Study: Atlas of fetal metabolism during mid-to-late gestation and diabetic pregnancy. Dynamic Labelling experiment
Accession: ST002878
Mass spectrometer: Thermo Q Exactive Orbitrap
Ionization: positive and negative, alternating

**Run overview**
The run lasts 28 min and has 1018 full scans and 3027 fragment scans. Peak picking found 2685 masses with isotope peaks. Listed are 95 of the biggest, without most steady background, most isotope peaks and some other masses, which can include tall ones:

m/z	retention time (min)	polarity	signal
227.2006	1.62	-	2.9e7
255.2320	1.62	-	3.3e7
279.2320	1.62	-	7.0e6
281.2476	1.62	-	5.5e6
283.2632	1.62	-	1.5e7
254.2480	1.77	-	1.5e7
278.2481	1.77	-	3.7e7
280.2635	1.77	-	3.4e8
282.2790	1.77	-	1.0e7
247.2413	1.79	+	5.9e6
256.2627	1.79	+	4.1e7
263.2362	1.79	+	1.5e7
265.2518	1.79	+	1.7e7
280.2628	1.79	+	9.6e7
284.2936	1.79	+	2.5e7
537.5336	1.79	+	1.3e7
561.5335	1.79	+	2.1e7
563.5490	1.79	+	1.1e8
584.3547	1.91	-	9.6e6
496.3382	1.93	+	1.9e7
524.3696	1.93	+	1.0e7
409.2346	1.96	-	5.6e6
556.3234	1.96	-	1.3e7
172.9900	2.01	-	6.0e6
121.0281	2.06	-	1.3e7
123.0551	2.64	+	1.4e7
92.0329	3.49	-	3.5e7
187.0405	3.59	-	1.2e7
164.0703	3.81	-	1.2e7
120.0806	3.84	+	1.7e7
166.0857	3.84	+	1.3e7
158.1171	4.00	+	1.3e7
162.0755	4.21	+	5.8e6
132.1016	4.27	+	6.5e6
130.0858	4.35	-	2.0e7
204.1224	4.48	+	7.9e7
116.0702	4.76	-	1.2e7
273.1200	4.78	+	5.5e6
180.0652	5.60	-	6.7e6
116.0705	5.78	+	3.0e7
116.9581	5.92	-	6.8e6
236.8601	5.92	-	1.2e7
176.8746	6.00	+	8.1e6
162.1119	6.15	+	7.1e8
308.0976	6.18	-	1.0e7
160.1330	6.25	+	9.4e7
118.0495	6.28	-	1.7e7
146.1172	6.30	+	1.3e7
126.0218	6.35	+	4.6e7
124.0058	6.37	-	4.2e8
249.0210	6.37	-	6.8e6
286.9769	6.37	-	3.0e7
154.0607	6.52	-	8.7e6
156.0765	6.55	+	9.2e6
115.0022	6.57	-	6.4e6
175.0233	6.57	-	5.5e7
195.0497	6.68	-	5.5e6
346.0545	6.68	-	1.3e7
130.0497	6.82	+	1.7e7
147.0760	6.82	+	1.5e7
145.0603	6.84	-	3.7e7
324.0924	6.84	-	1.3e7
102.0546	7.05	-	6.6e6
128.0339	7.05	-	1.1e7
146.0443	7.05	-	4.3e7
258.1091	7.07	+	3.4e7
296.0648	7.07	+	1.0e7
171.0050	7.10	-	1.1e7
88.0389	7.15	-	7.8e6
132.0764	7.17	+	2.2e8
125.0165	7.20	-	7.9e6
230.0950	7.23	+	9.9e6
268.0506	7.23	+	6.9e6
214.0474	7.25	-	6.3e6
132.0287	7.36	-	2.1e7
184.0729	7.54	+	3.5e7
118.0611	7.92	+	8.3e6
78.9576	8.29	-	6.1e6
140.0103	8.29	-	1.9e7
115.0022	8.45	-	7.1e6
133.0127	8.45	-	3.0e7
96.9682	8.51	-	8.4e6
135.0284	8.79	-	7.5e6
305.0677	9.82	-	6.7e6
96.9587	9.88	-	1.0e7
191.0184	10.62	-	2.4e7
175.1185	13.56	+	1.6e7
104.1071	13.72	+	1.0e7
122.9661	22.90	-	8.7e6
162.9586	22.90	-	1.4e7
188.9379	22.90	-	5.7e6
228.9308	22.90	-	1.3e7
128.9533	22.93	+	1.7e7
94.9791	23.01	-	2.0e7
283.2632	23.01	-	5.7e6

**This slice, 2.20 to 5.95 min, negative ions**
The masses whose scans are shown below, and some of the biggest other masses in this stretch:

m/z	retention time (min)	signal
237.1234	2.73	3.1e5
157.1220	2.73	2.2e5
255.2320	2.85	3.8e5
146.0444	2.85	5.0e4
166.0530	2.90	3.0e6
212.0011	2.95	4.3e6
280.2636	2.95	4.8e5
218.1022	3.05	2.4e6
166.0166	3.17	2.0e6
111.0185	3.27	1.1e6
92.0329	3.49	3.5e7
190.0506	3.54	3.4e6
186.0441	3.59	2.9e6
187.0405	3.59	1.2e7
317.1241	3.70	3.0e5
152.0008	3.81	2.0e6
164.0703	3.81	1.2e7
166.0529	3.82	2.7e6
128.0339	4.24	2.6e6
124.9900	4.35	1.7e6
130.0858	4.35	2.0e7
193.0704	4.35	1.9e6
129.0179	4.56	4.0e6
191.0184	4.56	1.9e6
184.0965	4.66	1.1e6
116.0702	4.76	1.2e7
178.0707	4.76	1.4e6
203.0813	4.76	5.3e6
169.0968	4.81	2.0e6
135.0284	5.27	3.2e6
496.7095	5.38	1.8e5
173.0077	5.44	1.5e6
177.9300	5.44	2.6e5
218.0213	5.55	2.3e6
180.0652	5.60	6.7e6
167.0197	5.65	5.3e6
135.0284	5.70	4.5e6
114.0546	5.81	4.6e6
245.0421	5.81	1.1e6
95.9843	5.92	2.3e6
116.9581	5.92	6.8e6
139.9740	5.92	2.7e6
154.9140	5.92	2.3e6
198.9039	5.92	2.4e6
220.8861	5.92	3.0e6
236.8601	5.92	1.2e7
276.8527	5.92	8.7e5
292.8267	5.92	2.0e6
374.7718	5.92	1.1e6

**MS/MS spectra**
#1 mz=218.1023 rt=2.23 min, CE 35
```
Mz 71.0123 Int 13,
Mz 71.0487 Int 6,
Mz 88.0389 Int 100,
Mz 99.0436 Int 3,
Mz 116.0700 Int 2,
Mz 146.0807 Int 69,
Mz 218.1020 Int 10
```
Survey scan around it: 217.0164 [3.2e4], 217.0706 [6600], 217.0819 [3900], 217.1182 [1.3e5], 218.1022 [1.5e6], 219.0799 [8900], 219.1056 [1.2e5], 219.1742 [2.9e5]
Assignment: Best structure, with high confidence: pantothenic acid, CC(C)(CO)C(O)C(=O)NCCC(=O)O (C9H17NO5, [M-H]-).

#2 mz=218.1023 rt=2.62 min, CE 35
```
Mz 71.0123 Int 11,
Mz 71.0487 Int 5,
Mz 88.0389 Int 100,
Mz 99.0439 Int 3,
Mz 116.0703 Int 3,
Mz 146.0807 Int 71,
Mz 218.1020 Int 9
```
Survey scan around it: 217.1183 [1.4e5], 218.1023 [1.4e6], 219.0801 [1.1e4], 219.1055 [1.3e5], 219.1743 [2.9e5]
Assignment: Best structure, with high confidence: pantothenic acid, CC(C)(CO)C(O)C(=O)NCCC(=O)O (C9H17NO5, [M-H]-).

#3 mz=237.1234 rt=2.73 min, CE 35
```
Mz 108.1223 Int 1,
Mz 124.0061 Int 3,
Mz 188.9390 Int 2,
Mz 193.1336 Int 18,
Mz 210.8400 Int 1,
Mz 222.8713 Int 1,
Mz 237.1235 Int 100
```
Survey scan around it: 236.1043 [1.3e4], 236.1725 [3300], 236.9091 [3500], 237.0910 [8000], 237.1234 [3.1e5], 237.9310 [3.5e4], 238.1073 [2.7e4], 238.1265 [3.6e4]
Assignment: Mass differences fit CO2 to 193.1336. Formula candidates: C12H17N2O3- 0.33.

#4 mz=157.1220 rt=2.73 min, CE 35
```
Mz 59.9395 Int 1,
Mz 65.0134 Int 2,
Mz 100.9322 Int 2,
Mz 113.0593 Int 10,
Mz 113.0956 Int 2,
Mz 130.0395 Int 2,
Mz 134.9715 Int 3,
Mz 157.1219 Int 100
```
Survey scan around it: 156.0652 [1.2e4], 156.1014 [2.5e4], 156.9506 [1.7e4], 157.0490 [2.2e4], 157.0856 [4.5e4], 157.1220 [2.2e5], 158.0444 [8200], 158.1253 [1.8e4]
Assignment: Ion formula probably C9H17O2-. This scan alone may not settle the call.

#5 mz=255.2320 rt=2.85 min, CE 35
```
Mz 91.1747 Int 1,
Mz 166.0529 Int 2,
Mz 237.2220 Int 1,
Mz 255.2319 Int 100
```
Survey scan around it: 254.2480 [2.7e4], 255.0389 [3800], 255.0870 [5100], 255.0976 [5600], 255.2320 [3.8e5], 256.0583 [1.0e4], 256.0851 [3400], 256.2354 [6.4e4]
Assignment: Composition C16H31O2-; not identified further. This scan alone may not settle the call.

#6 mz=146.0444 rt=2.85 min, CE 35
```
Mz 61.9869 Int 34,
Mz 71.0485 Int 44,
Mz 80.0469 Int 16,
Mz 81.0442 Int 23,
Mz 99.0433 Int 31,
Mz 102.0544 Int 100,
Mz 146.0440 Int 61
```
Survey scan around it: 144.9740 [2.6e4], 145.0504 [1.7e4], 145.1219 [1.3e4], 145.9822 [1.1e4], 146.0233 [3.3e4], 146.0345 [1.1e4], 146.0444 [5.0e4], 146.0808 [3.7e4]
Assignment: Composition C5H8NO4-; not identified further. This scan alone may not settle the call. The spectrum may be mixed.

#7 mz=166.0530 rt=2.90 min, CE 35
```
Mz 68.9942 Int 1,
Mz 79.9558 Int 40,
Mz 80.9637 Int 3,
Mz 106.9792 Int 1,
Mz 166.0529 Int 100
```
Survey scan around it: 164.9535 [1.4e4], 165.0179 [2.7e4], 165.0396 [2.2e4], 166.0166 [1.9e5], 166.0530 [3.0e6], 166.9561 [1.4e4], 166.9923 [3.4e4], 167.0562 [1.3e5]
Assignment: Composition C5H12NO3S-; not identified further. This scan alone may not settle the call.

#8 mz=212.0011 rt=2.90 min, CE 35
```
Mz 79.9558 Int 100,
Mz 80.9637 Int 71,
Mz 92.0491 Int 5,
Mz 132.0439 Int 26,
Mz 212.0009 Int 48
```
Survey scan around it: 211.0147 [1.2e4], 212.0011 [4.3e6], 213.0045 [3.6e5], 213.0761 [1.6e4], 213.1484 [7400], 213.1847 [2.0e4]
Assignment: Composition C8H6NO4S-; not identified further. This scan alone may not settle the call. Some main peaks are unassigned, so the spectrum may be mixed.

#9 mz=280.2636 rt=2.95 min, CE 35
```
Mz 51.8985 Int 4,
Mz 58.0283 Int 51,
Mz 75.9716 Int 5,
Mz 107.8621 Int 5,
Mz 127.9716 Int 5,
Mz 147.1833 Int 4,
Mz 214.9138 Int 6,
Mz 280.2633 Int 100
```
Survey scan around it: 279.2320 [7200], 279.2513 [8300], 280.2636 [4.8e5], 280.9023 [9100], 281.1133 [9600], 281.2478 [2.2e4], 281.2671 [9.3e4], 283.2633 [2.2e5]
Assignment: Ion formula probably C18H34NO-.

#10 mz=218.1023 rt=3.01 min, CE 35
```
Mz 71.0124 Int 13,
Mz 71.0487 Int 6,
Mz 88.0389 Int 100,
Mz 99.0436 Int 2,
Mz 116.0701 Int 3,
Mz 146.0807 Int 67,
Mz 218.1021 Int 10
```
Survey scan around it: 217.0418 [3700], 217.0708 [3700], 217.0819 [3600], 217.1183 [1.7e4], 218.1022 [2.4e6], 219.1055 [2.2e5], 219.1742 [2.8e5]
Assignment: Best structure, with high confidence: pantothenic acid, CC(C)(CO)C(O)C(=O)NCCC(=O)O (C9H17NO5, [M-H]-).

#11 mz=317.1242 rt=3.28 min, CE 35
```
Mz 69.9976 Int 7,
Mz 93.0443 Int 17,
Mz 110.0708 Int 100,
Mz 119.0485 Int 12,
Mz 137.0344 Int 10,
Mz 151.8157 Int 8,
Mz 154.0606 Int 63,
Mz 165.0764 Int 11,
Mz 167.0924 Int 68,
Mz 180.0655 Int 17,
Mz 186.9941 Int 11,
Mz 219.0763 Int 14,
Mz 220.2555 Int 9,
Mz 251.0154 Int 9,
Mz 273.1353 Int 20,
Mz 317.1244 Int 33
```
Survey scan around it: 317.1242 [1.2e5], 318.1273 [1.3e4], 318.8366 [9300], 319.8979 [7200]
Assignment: Composition C15H17N4O4-; not identified further.

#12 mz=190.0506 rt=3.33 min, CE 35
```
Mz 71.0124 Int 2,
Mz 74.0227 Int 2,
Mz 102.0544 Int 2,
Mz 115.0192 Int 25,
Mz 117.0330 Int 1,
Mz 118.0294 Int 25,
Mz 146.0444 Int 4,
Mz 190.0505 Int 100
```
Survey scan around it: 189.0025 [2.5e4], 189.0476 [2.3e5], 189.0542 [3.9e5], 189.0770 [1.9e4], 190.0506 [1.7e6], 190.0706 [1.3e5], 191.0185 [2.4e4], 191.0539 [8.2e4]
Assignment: C10H8NO3-; most likely C10H9NO3 as [M-H]-. No structure assigned. Confidence 0.73.
Peak formulas, by exact mass:
  118.0294 C7H4NO-
  190.0505 precursor

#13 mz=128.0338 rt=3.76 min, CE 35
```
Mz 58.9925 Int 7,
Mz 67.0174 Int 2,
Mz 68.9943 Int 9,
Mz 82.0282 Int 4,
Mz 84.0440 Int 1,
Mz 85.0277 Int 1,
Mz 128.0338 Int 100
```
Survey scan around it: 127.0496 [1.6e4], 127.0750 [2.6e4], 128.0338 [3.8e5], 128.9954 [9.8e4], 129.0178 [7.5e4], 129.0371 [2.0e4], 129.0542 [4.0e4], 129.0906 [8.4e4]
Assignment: Mass differences fit HNCO to 85.0277, CO2 to 84.0440, CH2O2 to 82.0282.

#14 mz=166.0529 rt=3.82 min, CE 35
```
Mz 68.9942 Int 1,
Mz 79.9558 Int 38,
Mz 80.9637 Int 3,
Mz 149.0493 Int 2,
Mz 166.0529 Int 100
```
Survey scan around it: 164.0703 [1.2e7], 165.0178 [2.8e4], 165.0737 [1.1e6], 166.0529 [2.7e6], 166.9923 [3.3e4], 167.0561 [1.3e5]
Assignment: Reads as inorganic or metal-containing ion. This scan alone may not settle the call. Confidence 0.78.

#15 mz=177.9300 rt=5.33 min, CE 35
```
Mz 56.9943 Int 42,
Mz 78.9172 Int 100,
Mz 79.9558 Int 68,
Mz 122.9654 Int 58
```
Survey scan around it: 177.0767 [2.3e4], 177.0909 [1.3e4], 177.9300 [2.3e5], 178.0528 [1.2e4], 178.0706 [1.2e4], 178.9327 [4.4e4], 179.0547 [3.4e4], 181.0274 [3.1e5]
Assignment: Reads as inorganic or metal-containing ion. Confidence 0.80.

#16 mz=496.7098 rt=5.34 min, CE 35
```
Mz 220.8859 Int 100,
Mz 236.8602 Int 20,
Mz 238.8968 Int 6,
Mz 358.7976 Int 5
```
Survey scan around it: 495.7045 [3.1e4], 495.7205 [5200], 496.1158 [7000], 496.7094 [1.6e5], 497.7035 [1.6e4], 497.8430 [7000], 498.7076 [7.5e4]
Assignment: Reads as inorganic or metal-containing ion. Confidence 0.80.

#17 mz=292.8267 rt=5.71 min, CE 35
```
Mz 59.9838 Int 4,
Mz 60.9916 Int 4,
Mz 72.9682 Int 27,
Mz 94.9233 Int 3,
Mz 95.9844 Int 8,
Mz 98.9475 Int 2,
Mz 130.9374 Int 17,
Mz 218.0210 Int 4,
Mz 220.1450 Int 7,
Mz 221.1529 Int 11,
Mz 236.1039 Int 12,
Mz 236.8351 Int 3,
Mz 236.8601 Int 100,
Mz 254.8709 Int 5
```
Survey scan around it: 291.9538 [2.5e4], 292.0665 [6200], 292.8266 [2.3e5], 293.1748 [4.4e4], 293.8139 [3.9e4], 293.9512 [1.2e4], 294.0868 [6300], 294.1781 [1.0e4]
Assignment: Reads as inorganic or metal-containing ion. Confidence 0.80.

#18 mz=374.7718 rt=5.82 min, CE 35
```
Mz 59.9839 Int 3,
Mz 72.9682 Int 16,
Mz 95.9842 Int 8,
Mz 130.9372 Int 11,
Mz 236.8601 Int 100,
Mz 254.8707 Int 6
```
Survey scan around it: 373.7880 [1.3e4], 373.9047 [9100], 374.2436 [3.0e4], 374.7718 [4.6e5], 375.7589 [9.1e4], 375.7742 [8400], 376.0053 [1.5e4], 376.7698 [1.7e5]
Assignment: Reads as inorganic or metal-containing ion. Confidence 0.80.

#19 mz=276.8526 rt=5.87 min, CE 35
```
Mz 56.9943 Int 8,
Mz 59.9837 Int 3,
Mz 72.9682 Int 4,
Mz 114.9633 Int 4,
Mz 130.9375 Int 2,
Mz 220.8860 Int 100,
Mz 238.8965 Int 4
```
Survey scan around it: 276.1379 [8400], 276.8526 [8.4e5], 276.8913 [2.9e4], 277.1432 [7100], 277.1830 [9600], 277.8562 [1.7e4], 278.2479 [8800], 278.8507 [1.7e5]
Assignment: Reads as inorganic or metal-containing ion. Confidence 0.80.

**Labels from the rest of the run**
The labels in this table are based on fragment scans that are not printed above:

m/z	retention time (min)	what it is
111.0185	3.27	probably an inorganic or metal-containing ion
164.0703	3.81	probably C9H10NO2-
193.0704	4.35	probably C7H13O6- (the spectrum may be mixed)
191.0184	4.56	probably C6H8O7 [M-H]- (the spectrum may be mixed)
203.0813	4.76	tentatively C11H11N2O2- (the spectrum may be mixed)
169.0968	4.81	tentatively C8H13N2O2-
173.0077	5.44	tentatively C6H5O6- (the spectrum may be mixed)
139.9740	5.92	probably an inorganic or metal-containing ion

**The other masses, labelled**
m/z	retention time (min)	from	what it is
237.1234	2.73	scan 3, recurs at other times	unlabelled (perhaps background, or a peak's tail)
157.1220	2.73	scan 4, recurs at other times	tentatively C9H17O2- (perhaps background, or a peak's tail)
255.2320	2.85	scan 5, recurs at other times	probably C16H31O2- (perhaps background, or a peak's tail)
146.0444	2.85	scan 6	probably C5H8NO4- (the spectrum may be mixed)
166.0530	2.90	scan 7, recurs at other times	probably C5H12NO3S- (perhaps background, or a peak's tail)
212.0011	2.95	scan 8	probably C8H6NO4S- (the spectrum may be mixed)
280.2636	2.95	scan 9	tentatively C18H34NO-
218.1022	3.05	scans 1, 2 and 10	likely pantothenic acid, C9H17NO5 [M-H]-
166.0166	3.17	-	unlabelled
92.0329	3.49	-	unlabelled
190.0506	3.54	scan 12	probably C10H9NO3 [M-H]-
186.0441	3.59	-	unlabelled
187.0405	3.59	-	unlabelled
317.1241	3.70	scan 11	probably C15H17N4O4-
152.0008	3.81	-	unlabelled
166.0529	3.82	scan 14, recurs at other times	probably an inorganic or metal-containing ion (perhaps background, or a peak's tail)
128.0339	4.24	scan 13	unlabelled
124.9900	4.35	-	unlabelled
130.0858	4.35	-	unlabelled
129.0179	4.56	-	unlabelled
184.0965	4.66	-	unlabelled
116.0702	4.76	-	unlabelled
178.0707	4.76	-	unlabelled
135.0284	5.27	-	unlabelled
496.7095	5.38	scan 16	probably an inorganic or metal-containing ion
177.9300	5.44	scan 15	probably an inorganic or metal-containing ion
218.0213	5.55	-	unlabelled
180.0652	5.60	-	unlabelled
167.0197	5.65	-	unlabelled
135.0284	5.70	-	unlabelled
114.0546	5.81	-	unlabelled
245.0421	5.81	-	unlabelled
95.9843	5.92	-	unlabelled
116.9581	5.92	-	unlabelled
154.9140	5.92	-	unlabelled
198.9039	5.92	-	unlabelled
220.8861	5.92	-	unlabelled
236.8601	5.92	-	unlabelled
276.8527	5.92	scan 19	probably an inorganic or metal-containing ion
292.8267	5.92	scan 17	probably an inorganic or metal-containing ion
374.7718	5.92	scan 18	probably an inorganic or metal-containing ion